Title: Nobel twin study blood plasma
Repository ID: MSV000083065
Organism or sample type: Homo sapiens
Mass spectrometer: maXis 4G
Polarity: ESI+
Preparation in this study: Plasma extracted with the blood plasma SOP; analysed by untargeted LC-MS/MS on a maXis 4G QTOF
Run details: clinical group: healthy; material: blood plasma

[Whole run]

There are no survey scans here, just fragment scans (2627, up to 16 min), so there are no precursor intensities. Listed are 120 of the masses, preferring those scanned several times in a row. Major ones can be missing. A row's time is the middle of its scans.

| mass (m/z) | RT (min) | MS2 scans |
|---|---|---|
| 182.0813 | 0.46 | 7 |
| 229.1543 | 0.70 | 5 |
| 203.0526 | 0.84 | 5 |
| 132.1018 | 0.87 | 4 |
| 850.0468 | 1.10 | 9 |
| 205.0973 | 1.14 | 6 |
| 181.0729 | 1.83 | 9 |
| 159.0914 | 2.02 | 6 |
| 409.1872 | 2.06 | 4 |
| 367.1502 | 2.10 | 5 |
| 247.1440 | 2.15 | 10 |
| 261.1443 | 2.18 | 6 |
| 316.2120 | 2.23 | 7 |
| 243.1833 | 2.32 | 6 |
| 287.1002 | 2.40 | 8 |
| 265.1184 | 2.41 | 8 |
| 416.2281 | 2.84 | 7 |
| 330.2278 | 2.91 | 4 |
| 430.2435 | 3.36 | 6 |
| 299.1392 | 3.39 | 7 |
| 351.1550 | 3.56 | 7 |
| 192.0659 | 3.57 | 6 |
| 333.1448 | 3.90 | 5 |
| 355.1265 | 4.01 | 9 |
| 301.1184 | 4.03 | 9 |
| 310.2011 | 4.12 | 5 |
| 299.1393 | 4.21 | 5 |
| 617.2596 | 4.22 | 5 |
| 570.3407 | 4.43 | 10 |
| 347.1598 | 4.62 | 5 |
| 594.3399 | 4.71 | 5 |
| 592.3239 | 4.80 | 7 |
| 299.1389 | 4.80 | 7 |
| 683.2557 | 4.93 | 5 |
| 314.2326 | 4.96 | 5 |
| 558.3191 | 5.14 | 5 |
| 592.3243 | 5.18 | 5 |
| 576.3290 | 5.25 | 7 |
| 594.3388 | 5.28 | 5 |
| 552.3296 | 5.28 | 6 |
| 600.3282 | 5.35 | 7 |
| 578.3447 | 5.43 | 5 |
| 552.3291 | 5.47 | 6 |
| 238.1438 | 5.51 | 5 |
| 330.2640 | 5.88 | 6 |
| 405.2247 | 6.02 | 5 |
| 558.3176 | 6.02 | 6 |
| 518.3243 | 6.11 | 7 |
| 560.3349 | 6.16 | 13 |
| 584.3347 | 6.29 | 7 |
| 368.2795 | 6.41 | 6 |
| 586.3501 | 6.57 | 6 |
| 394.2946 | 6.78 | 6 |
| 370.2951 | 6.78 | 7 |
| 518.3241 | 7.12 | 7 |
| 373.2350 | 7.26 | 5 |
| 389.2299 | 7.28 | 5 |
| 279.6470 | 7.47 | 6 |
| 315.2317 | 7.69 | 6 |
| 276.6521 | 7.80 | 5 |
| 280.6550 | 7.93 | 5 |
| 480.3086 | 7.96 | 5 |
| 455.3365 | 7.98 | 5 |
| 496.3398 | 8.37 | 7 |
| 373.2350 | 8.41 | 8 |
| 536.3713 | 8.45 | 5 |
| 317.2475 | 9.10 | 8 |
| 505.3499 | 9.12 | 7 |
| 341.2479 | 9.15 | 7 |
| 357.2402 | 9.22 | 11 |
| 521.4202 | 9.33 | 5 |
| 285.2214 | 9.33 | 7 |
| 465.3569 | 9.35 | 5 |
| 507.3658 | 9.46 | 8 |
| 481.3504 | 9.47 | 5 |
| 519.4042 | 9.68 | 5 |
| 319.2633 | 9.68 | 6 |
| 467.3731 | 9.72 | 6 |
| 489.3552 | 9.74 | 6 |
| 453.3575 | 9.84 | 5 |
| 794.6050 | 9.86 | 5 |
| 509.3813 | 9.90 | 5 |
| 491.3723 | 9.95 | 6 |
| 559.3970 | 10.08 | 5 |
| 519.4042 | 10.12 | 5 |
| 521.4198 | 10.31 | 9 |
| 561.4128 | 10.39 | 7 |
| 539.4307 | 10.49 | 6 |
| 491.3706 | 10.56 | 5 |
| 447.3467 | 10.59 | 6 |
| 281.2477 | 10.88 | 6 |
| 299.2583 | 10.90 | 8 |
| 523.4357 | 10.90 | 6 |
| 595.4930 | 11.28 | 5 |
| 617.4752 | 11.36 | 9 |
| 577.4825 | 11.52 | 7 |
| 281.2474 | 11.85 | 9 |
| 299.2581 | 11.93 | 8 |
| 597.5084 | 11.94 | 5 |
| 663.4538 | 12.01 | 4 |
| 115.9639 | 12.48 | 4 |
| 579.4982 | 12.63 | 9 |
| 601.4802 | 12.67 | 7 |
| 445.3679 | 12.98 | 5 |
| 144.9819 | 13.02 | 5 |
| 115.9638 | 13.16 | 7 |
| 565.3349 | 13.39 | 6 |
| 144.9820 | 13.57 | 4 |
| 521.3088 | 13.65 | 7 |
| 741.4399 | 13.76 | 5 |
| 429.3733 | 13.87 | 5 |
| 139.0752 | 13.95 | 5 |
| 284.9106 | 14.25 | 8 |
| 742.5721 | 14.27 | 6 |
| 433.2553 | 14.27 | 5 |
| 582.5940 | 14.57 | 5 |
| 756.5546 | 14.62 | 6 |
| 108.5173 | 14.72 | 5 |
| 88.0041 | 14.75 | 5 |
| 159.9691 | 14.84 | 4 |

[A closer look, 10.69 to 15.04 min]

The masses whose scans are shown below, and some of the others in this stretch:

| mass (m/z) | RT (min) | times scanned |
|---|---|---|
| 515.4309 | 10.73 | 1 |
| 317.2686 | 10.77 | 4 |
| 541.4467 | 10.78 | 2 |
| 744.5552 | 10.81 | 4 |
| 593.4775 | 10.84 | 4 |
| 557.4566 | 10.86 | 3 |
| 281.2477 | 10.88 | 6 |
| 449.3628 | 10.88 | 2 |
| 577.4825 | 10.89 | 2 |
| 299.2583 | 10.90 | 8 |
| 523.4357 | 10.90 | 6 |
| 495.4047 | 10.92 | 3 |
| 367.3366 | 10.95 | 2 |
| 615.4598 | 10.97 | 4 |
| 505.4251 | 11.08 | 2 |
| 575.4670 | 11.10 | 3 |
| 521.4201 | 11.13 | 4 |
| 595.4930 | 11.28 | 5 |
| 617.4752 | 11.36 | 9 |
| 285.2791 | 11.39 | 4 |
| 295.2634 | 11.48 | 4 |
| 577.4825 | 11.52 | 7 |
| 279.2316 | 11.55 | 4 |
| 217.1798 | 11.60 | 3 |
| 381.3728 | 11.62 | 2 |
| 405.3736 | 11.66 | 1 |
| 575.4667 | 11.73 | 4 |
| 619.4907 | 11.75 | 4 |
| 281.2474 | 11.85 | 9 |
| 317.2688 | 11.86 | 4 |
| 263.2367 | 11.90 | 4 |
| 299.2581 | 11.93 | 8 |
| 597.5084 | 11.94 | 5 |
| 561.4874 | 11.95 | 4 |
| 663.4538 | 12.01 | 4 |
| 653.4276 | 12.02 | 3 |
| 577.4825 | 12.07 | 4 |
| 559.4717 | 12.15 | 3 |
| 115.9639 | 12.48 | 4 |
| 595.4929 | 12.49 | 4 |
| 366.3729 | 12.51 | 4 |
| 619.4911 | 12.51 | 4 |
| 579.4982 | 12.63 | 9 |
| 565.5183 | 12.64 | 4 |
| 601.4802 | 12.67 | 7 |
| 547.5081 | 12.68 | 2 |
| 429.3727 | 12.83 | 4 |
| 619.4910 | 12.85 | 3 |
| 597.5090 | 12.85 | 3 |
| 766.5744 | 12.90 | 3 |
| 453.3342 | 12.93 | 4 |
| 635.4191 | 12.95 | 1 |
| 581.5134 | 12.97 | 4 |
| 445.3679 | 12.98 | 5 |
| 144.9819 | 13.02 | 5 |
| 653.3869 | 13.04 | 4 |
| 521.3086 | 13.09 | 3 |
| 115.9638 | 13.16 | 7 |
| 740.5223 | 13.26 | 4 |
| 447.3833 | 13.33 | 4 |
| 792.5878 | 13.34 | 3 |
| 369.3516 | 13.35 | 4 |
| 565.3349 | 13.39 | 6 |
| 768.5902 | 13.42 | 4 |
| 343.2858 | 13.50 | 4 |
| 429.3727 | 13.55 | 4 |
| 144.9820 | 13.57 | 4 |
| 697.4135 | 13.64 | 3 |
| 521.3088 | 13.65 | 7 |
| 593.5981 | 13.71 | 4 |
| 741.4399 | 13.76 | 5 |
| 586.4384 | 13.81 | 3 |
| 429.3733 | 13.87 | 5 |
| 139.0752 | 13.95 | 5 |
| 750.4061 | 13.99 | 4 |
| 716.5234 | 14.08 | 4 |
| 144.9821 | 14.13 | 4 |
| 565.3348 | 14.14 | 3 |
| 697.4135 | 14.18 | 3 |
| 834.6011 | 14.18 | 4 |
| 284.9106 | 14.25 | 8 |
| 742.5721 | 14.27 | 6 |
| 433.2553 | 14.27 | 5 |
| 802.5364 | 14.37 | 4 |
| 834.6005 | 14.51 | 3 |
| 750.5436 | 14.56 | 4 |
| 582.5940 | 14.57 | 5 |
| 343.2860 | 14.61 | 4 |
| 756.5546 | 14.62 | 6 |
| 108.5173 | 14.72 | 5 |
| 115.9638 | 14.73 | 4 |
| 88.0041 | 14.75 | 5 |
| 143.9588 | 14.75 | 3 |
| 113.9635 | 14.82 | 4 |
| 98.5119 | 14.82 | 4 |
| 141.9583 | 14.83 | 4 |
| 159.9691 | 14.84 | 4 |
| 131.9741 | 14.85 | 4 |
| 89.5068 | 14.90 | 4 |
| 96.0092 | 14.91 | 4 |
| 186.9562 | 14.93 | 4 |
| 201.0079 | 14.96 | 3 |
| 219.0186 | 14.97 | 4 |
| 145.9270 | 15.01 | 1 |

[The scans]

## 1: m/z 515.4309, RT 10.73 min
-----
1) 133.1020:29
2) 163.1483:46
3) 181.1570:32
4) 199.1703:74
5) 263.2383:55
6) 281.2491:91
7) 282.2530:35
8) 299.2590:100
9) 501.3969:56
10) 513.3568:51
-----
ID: Best ion formula, uncertain: C30H59O6+. Another ion of the same compound would help confirm this.

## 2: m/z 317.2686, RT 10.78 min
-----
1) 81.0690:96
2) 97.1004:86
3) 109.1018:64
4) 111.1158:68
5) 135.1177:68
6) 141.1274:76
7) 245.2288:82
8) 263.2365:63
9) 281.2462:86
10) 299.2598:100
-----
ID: Composition C18H37O4+; not identified further.
Fragment ions:
m/z 281.2462 C18H33O2+ loss of 2 H2O
m/z 263.2365 C18H31O+ loss of 3 H2O
m/z 141.1274 C9H17O+
m/z 111.1158 C8H15+
m/z 109.1018 C8H13+
m/z 97.1004 C7H13+
m/z 81.0690 C6H9+

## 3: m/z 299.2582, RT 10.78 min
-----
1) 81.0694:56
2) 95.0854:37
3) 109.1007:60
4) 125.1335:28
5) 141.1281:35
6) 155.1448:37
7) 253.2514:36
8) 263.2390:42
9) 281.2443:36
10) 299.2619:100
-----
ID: Precursor loses CH2O2 to 253.2514. By mass alone: 109.1007 C8H13+, 95.0854 C7H11+, 81.0694 C6H9+.

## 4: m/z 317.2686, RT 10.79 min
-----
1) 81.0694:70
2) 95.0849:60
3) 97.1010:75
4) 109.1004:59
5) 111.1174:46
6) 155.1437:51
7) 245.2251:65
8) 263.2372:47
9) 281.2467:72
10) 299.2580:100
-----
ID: Composition C18H37O4+; not identified further.
Fragment ions:
m/z 299.2580 C18H35O3+ loss of H2O
m/z 281.2467 C18H33O2+ loss of 2 H2O
m/z 263.2372 C18H31O+ loss of 3 H2O
m/z 245.2251 C18H29+
m/z 155.1437 C10H19O+
m/z 111.1174 C8H15+
m/z 109.1004 C8H13+
m/z 97.1010 C7H13+
m/z 95.0849 C7H11+
m/z 81.0694 C6H9+

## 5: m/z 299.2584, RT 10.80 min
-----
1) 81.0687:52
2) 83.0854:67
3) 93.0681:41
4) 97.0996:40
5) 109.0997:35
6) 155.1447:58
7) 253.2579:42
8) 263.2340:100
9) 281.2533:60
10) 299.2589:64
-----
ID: Best ion formula, uncertain: C18H35O3+. Some main peaks are unassigned, so the spectrum may be mixed.

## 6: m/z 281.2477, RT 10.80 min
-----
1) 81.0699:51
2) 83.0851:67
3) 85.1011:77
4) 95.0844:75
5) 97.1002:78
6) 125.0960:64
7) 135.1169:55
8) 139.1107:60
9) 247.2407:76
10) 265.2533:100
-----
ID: Composition C18H33O2+; not identified further. May be an in-source fragment.
Fragment ions:
m/z 139.1107 C9H15O+
m/z 135.1169 C10H15+
m/z 125.0960 C8H13O+
m/z 97.1002 C7H13+
m/z 95.0844 C7H11+
m/z 85.1011 C6H13+
m/z 83.0851 C6H11+
m/z 81.0699 C6H9+

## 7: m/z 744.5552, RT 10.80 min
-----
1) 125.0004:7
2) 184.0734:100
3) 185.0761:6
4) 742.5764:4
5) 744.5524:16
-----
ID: Composition C41H79NO8P+; not identified further. Class: Glycerophospholipids.
Fragment ions:
m/z 744.5524 C41H79NO8P+ precursor
m/z 184.0734 C5H15NO4P+
m/z 125.0004 C2H6O4P+

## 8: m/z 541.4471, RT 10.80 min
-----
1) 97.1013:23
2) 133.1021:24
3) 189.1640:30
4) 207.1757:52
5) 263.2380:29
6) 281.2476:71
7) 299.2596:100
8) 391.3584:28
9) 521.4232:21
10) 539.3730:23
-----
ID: C32H61O6+; most likely C32H60O6 as [M+H]+. No structure assigned.

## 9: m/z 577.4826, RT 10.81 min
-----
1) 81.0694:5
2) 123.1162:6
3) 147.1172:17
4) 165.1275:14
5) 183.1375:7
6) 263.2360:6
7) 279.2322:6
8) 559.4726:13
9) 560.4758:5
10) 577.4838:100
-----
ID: Best ion formula, uncertain: C36H65O5+.
Fragment ions:
m/z 577.4838 C36H65O5+ precursor
m/z 559.4726 C36H63O4+ loss of H2O
m/z 279.2322 C18H31O2+
m/z 263.2360 C18H31O+
m/z 183.1375 C11H19O2+
m/z 165.1275 C11H17O+
m/z 147.1172 C11H15+
m/z 123.1162 C9H15+
m/z 81.0694 C6H9+

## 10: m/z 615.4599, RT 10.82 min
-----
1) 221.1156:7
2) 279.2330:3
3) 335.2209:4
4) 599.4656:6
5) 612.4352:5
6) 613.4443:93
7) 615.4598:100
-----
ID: Best ion formula, uncertain: C36H64NaO6+. This scan alone may not settle the call.

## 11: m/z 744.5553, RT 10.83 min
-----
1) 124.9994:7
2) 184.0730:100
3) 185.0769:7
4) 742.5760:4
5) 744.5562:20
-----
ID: Composition C41H79NO8P+; not identified further. Class: Glycerophospholipids.
Fragment ions:
m/z 744.5562 C41H79NO8P+ precursor
m/z 184.0730 C5H15NO4P+
m/z 124.9994 C2H6O4P+

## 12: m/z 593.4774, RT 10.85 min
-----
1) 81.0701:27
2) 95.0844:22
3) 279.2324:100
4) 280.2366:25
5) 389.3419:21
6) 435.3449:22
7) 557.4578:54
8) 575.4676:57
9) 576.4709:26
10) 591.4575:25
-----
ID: Composition C36H65O6+; not identified further.
Fragment ions:
m/z 575.4676 C36H63O5+ loss of H2O
m/z 435.3449 C27H47O4+
m/z 389.3419 C26H45O2+
m/z 279.2324 C18H31O2+
m/z 95.0844 C7H11+
m/z 81.0701 C6H9+

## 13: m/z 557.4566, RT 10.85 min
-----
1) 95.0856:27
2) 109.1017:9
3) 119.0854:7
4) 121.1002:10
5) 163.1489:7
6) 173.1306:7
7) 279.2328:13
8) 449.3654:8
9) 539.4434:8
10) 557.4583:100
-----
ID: Composition C36H61O4+; not identified further.
Fragment ions:
m/z 557.4583 C36H61O4+ precursor
m/z 539.4434 C36H59O3+ loss of H2O
m/z 121.1002 C9H13+
m/z 119.0854 C9H11+
m/z 109.1017 C8H13+
m/z 95.0856 C7H11+

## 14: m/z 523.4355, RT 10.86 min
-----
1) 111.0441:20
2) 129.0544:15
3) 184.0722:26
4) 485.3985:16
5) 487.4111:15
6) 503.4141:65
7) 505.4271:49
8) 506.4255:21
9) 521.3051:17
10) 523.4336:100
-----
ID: By mass alone: 129.0544 C6H9O3+, 111.0441 C6H7O2+.

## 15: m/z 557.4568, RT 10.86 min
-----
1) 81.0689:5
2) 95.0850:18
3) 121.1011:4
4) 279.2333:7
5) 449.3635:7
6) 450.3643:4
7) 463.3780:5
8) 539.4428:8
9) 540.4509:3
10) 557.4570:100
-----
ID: Best ion formula, uncertain: C36H61O4+.

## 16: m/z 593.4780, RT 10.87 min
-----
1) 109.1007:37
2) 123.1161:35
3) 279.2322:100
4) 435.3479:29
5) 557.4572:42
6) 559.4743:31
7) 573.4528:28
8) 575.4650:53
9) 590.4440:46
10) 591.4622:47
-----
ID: Composition C36H65O6+; not identified further.

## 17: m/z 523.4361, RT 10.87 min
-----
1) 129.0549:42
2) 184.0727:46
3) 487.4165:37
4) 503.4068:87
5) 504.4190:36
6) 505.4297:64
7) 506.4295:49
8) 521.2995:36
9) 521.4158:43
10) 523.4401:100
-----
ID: By mass alone: 129.0549 C6H9O3+.

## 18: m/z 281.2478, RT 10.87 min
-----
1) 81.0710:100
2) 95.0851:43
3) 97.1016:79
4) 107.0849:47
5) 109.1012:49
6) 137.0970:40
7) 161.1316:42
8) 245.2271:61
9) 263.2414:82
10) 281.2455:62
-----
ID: Composition C18H33O2+; not identified further.

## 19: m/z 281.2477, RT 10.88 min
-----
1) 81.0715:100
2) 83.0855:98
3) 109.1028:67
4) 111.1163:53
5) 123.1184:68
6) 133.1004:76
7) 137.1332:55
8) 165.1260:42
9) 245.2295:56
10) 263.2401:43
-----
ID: Composition C18H33O2+; not identified further.

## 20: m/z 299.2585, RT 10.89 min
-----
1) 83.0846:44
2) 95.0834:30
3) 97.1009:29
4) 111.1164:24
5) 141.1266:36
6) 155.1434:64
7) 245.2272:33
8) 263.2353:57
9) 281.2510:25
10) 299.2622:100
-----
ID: Precursor loses 3 H2O to 245.2272. By mass alone: 111.1164 C8H15+, 97.1009 C7H13+.

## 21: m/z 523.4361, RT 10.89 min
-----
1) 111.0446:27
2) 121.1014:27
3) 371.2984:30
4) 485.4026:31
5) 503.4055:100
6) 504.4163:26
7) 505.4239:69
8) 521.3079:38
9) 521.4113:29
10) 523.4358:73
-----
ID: Best ion formula, uncertain: C32H59O5+. This scan alone may not settle the call.

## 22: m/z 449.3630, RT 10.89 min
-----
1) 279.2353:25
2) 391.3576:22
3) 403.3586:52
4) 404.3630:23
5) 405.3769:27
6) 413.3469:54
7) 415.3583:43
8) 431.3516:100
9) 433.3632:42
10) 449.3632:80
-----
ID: Best ion formula, uncertain: C28H49O4+.

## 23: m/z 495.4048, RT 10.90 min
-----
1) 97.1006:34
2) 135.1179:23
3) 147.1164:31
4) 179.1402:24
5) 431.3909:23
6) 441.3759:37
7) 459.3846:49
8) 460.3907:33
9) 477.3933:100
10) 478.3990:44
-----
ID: Best ion formula, uncertain: C30H55O5+.

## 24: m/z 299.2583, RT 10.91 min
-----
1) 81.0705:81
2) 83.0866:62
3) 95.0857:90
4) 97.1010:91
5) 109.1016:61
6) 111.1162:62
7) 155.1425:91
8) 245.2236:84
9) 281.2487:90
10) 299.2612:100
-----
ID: By mass alone: 155.1425 C10H19O+, 111.1162 C8H15+, 97.1010 C7H13+, 95.0857 C7H11+.

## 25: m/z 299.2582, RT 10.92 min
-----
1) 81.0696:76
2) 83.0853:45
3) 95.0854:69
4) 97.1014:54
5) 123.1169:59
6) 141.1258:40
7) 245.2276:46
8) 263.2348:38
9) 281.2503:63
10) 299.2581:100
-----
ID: Composition C18H35O3+; not identified further.

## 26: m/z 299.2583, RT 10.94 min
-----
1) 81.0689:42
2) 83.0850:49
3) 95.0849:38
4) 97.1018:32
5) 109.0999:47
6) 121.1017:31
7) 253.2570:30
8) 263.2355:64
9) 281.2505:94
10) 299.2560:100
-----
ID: Composition C18H35O3+; not identified further. This scan alone may not settle the call.

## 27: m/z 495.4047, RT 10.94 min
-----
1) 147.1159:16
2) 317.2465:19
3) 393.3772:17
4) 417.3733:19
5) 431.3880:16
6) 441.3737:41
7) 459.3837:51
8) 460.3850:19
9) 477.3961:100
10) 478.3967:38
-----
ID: Best ion formula, uncertain: C30H55O5+.

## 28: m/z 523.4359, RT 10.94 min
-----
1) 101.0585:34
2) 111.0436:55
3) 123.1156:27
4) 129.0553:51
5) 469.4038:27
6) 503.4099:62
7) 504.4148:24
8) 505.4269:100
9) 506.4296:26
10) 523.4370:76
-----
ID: Best ion formula, uncertain: C32H59O5+. This scan alone may not settle the call.

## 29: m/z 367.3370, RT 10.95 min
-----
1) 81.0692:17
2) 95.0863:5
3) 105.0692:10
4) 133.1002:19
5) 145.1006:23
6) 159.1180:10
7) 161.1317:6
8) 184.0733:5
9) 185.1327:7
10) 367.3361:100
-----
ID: Best ion formula, uncertain: C27H43+. Class: Steroids and steroid derivatives.
Fragment ions:
m/z 367.3361 C27H43+ precursor
m/z 185.1327 C14H17+
m/z 161.1317 C12H17+
m/z 145.1006 C11H13+
m/z 133.1002 C10H13+
m/z 105.0692 C8H9+
m/z 95.0863 C7H11+
m/z 81.0692 C6H9+
Candidates, with the chance of each:
22R-hydroxycholesterol (LMST01010086), CC(C)CCC(O)C(C)C1CCC2C3CC=C4CC(O)CCC4(C)C3CCC12C as [M+H-2H2O]+ 0.22
cholest-5-ene-3beta,24-diol, CC(C)C(O)CCC(C)C1CCC2C3CC=C4CC(O)CCC4(C)C3CCC12C as [M+H-2H2O]+ 0.09
CC(C)=CCCC(C)C1CCC2C3CC=C4C=CCCC4(C)C3CCC12C as [M+H]+ 0.05
20S-Hydroxycholesterol, CC(C)CCCC(C)(O)C1CCC2C3CC=C4CC(O)CCC4(C)C3CCC21C as [M+H-2H2O]+ 0.04
CC(C)CCCC(C)C1CCC2C3C=CC4=CC=CCC4(C)C3CCC12C as [M+H]+ 0.03
not listed 0.57

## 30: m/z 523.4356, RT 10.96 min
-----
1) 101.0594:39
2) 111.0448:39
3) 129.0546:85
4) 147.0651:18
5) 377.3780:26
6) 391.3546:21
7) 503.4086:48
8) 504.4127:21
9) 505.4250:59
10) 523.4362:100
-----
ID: Best ion formula, uncertain: C32H59O5+. This scan alone may not settle the call.
Fragment ions:
m/z 523.4362 C32H59O5+ precursor
m/z 505.4250 C32H57O4+ loss of H2O
m/z 377.3780 C26H49O+
m/z 147.0651 C6H11O4+
m/z 129.0546 C6H9O3+
m/z 111.0448 C6H7O2+
m/z 101.0594 C5H9O2+

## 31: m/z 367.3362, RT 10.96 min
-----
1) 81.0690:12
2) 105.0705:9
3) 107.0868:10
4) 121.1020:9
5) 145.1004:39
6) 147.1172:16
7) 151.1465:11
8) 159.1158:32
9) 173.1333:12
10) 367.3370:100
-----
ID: Composition C27H43+; not identified further.
Fragment ions:
m/z 367.3370 C27H43+ precursor
m/z 159.1158 C12H15+
m/z 147.1172 C11H15+
m/z 145.1004 C11H13+
m/z 105.0705 C8H9+
m/z 81.0690 C6H9+

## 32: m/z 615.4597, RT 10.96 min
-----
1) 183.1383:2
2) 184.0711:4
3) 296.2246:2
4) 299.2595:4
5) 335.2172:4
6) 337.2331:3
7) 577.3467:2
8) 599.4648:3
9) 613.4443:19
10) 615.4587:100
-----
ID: Best ion formula, uncertain: C36H64NaO6+.

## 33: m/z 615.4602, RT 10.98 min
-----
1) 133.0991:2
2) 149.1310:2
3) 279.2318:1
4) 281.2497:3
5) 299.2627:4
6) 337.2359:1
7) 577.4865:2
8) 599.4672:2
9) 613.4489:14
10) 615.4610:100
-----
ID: Best ion formula, uncertain: C36H64NaO6+.

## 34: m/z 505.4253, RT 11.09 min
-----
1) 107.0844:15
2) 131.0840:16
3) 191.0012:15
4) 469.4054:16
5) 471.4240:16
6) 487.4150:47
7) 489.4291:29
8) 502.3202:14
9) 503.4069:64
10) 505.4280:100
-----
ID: Precursor loses H2O to 487.4150.

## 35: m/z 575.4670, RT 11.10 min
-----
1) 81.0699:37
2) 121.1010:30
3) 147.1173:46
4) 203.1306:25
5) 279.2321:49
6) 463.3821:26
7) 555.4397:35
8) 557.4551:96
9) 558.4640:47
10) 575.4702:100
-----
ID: Precursor loses H2O to 557.4551. Formula candidates: C36H63O5+, score 0.95. Assuming C36H63O5+: fragments: 557.4551 C36H61O4+, 279.2321 C18H31O2+, 147.1173 C11H15+, 121.1010 C9H13+, 81.0699 C6H9+.

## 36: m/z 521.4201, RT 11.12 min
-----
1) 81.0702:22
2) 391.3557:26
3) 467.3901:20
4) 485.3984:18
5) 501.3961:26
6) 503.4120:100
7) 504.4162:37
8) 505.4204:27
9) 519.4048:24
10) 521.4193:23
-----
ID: Best ion formula, uncertain: C32H57O5+.

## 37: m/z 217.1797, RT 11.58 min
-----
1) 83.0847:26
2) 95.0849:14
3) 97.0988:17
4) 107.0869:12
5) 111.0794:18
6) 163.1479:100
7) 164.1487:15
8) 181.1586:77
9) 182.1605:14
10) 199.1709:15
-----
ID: C12H25O3+; most likely C12H24O3 as [M+H]+. No structure assigned.
Fragment ions:
m/z 181.1586 C12H21O+ loss of 2 H2O
m/z 163.1479 C12H19+ loss of 3 H2O
m/z 111.0794 C7H11O+
m/z 95.0849 C7H11+
m/z 83.0847 C6H11+

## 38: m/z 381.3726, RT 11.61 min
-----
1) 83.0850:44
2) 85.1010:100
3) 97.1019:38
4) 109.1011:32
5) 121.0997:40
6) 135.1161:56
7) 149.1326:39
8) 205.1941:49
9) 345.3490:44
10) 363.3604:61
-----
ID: Composition C25H49O2+; not identified further. Class: Fatty Acyls.
Fragment ions:
m/z 363.3604 C25H47O+ loss of H2O
m/z 205.1941 C15H25+
m/z 149.1326 C11H17+
m/z 135.1161 C10H15+
m/z 109.1011 C8H13+
m/z 97.1019 C7H13+
m/z 85.1010 C6H13+
m/z 83.0850 C6H11+

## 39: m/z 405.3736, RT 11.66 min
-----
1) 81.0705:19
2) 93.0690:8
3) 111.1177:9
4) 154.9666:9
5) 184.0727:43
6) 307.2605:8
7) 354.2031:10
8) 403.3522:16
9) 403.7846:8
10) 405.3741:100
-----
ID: No annotation.

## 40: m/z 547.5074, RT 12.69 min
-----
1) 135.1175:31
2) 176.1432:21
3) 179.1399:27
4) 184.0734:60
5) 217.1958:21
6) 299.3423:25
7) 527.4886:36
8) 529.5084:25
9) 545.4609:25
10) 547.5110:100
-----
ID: No annotation.

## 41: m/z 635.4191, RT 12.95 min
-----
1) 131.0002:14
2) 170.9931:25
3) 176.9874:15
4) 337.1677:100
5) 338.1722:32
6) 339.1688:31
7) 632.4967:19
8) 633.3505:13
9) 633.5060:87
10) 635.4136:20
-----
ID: No annotation.

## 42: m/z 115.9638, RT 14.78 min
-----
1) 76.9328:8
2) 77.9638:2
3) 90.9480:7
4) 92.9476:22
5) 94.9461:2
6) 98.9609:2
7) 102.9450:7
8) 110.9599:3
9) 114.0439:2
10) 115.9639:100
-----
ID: Reads as inorganic or metal-containing ion.

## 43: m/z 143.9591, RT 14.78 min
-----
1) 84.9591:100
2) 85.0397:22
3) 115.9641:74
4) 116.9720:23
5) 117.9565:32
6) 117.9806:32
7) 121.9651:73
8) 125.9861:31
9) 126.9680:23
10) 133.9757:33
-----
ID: Reads as inorganic or metal-containing ion.

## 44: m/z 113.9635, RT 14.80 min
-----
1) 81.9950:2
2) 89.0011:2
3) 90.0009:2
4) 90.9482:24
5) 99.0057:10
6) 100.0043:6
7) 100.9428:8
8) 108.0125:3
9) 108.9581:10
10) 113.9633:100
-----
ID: Reads as inorganic or metal-containing ion.

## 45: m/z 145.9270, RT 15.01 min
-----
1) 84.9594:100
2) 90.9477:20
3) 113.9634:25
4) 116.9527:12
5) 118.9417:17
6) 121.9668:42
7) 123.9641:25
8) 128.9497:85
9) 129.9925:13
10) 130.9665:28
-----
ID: Reads as inorganic or metal-containing ion.

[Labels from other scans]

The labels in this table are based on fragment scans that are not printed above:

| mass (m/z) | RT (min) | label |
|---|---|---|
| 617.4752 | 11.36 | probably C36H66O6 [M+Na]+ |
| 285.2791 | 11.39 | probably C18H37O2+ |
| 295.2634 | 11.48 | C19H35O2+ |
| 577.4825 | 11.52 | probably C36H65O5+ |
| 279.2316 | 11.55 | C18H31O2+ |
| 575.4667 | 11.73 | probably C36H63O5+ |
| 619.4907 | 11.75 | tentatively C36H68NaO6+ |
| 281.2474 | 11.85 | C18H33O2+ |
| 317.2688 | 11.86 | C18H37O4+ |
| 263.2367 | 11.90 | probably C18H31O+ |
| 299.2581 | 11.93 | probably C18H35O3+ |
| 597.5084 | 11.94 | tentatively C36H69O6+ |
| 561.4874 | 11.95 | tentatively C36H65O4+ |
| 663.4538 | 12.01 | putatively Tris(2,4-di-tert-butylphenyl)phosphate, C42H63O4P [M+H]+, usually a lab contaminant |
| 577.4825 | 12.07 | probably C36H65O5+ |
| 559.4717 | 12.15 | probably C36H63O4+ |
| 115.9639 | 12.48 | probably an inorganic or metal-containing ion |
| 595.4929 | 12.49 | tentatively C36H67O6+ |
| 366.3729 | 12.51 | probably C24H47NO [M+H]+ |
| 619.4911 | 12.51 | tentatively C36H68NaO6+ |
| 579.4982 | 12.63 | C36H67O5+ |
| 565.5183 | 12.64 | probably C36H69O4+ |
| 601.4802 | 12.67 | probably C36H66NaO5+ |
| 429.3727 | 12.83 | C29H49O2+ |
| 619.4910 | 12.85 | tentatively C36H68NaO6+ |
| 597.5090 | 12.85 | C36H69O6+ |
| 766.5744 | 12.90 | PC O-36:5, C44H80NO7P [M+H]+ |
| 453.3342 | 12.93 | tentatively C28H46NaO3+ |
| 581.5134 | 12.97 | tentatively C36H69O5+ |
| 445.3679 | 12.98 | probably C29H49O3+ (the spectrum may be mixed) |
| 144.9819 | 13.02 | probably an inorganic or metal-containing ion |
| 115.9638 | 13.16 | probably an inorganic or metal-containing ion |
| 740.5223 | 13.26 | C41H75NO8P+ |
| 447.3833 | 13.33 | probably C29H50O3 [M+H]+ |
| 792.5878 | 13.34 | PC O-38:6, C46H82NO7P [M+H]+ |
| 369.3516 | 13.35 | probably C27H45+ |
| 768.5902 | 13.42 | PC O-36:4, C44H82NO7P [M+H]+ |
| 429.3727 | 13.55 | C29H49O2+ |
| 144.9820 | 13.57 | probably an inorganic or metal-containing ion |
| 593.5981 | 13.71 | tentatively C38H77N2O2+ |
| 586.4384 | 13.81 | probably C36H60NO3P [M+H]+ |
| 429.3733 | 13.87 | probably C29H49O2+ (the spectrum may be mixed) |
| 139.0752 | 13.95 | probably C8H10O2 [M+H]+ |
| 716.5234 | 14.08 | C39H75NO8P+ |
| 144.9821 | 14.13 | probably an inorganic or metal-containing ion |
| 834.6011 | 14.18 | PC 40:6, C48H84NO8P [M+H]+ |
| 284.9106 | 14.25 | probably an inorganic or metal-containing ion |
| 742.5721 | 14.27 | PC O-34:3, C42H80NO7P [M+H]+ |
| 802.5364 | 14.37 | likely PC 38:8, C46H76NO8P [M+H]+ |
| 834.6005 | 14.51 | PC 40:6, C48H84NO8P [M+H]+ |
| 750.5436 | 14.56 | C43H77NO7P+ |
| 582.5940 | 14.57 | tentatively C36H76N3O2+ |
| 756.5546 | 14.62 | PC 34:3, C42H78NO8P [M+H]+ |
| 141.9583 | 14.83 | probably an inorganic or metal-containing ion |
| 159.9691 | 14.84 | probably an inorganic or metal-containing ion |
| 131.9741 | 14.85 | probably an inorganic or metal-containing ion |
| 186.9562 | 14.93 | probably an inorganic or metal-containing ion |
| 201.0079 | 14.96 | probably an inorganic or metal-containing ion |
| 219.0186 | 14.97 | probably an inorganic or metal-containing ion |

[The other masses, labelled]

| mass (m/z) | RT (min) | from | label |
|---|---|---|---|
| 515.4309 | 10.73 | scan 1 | tentatively C30H59O6+ |
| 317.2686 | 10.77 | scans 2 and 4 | C18H37O4+ |
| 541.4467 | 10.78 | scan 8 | probably C32H60O6 [M+H]+ |
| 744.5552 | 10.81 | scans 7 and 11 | C41H79NO8P+ |
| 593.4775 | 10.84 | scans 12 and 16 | C36H65O6+ |
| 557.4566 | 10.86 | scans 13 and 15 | C36H61O4+ |
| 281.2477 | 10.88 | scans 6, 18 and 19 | C18H33O2+ |
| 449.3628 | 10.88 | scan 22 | tentatively C28H49O4+ |
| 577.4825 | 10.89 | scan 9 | tentatively C36H65O5+ |
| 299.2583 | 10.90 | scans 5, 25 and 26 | tentatively C18H35O3+ (the spectrum may be mixed) |
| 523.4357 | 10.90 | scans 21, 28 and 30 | tentatively C32H59O5+ |
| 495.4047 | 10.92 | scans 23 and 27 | tentatively C30H55O5+ |
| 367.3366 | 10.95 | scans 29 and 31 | tentatively C27H43+ |
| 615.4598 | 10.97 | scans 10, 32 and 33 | tentatively C36H64NaO6+ |
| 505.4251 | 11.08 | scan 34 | unknown |
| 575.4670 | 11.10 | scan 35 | unknown |
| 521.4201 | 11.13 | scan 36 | tentatively C32H57O5+ |
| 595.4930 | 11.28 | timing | probably [M+H]+ of the molecule that gives 617.4752 (C36H66O6) |
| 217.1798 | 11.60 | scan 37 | probably C12H24O3 [M+H]+ |
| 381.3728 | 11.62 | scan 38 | C25H49O2+ |
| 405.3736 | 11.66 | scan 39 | unknown |
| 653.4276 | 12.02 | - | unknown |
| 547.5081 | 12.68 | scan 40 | unknown |
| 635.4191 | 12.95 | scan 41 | unknown |
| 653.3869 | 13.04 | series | probably an ethoxylated polymer, one of a series with steps of C2H4O |
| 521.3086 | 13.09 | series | probably an ethoxylated polymer, one of a series with steps of C2H4O |
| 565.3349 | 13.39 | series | probably an ethoxylated polymer, one of a series with steps of C2H4O |
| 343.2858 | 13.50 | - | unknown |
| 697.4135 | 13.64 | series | probably an ethoxylated polymer, one of a series with steps of C2H4O |
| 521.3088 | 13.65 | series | probably an ethoxylated polymer, one of a series with steps of C2H4O |
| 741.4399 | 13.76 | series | probably an ethoxylated polymer, one of a series with steps of C2H4O |
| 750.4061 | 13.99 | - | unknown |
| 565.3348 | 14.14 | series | probably an ethoxylated polymer, one of a series with steps of C2H4O |
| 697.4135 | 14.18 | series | probably an ethoxylated polymer, one of a series with steps of C2H4O |
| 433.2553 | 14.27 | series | probably an ethoxylated polymer, one of a series with steps of C2H4O |
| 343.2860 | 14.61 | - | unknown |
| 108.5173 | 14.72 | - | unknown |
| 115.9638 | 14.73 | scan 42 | probably an inorganic or metal-containing ion |
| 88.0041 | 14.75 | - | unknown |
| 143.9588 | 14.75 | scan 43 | probably an inorganic or metal-containing ion |
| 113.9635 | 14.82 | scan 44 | probably an inorganic or metal-containing ion |
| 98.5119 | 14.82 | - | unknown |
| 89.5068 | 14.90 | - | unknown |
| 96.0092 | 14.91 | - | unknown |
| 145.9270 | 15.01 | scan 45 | probably an inorganic or metal-containing ion |

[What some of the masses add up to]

- At 11.36 min, 2 masses probably come from one molecule, C36H66O6: 617.4752 [M+Na]+ and 595.4930 [M+H]+.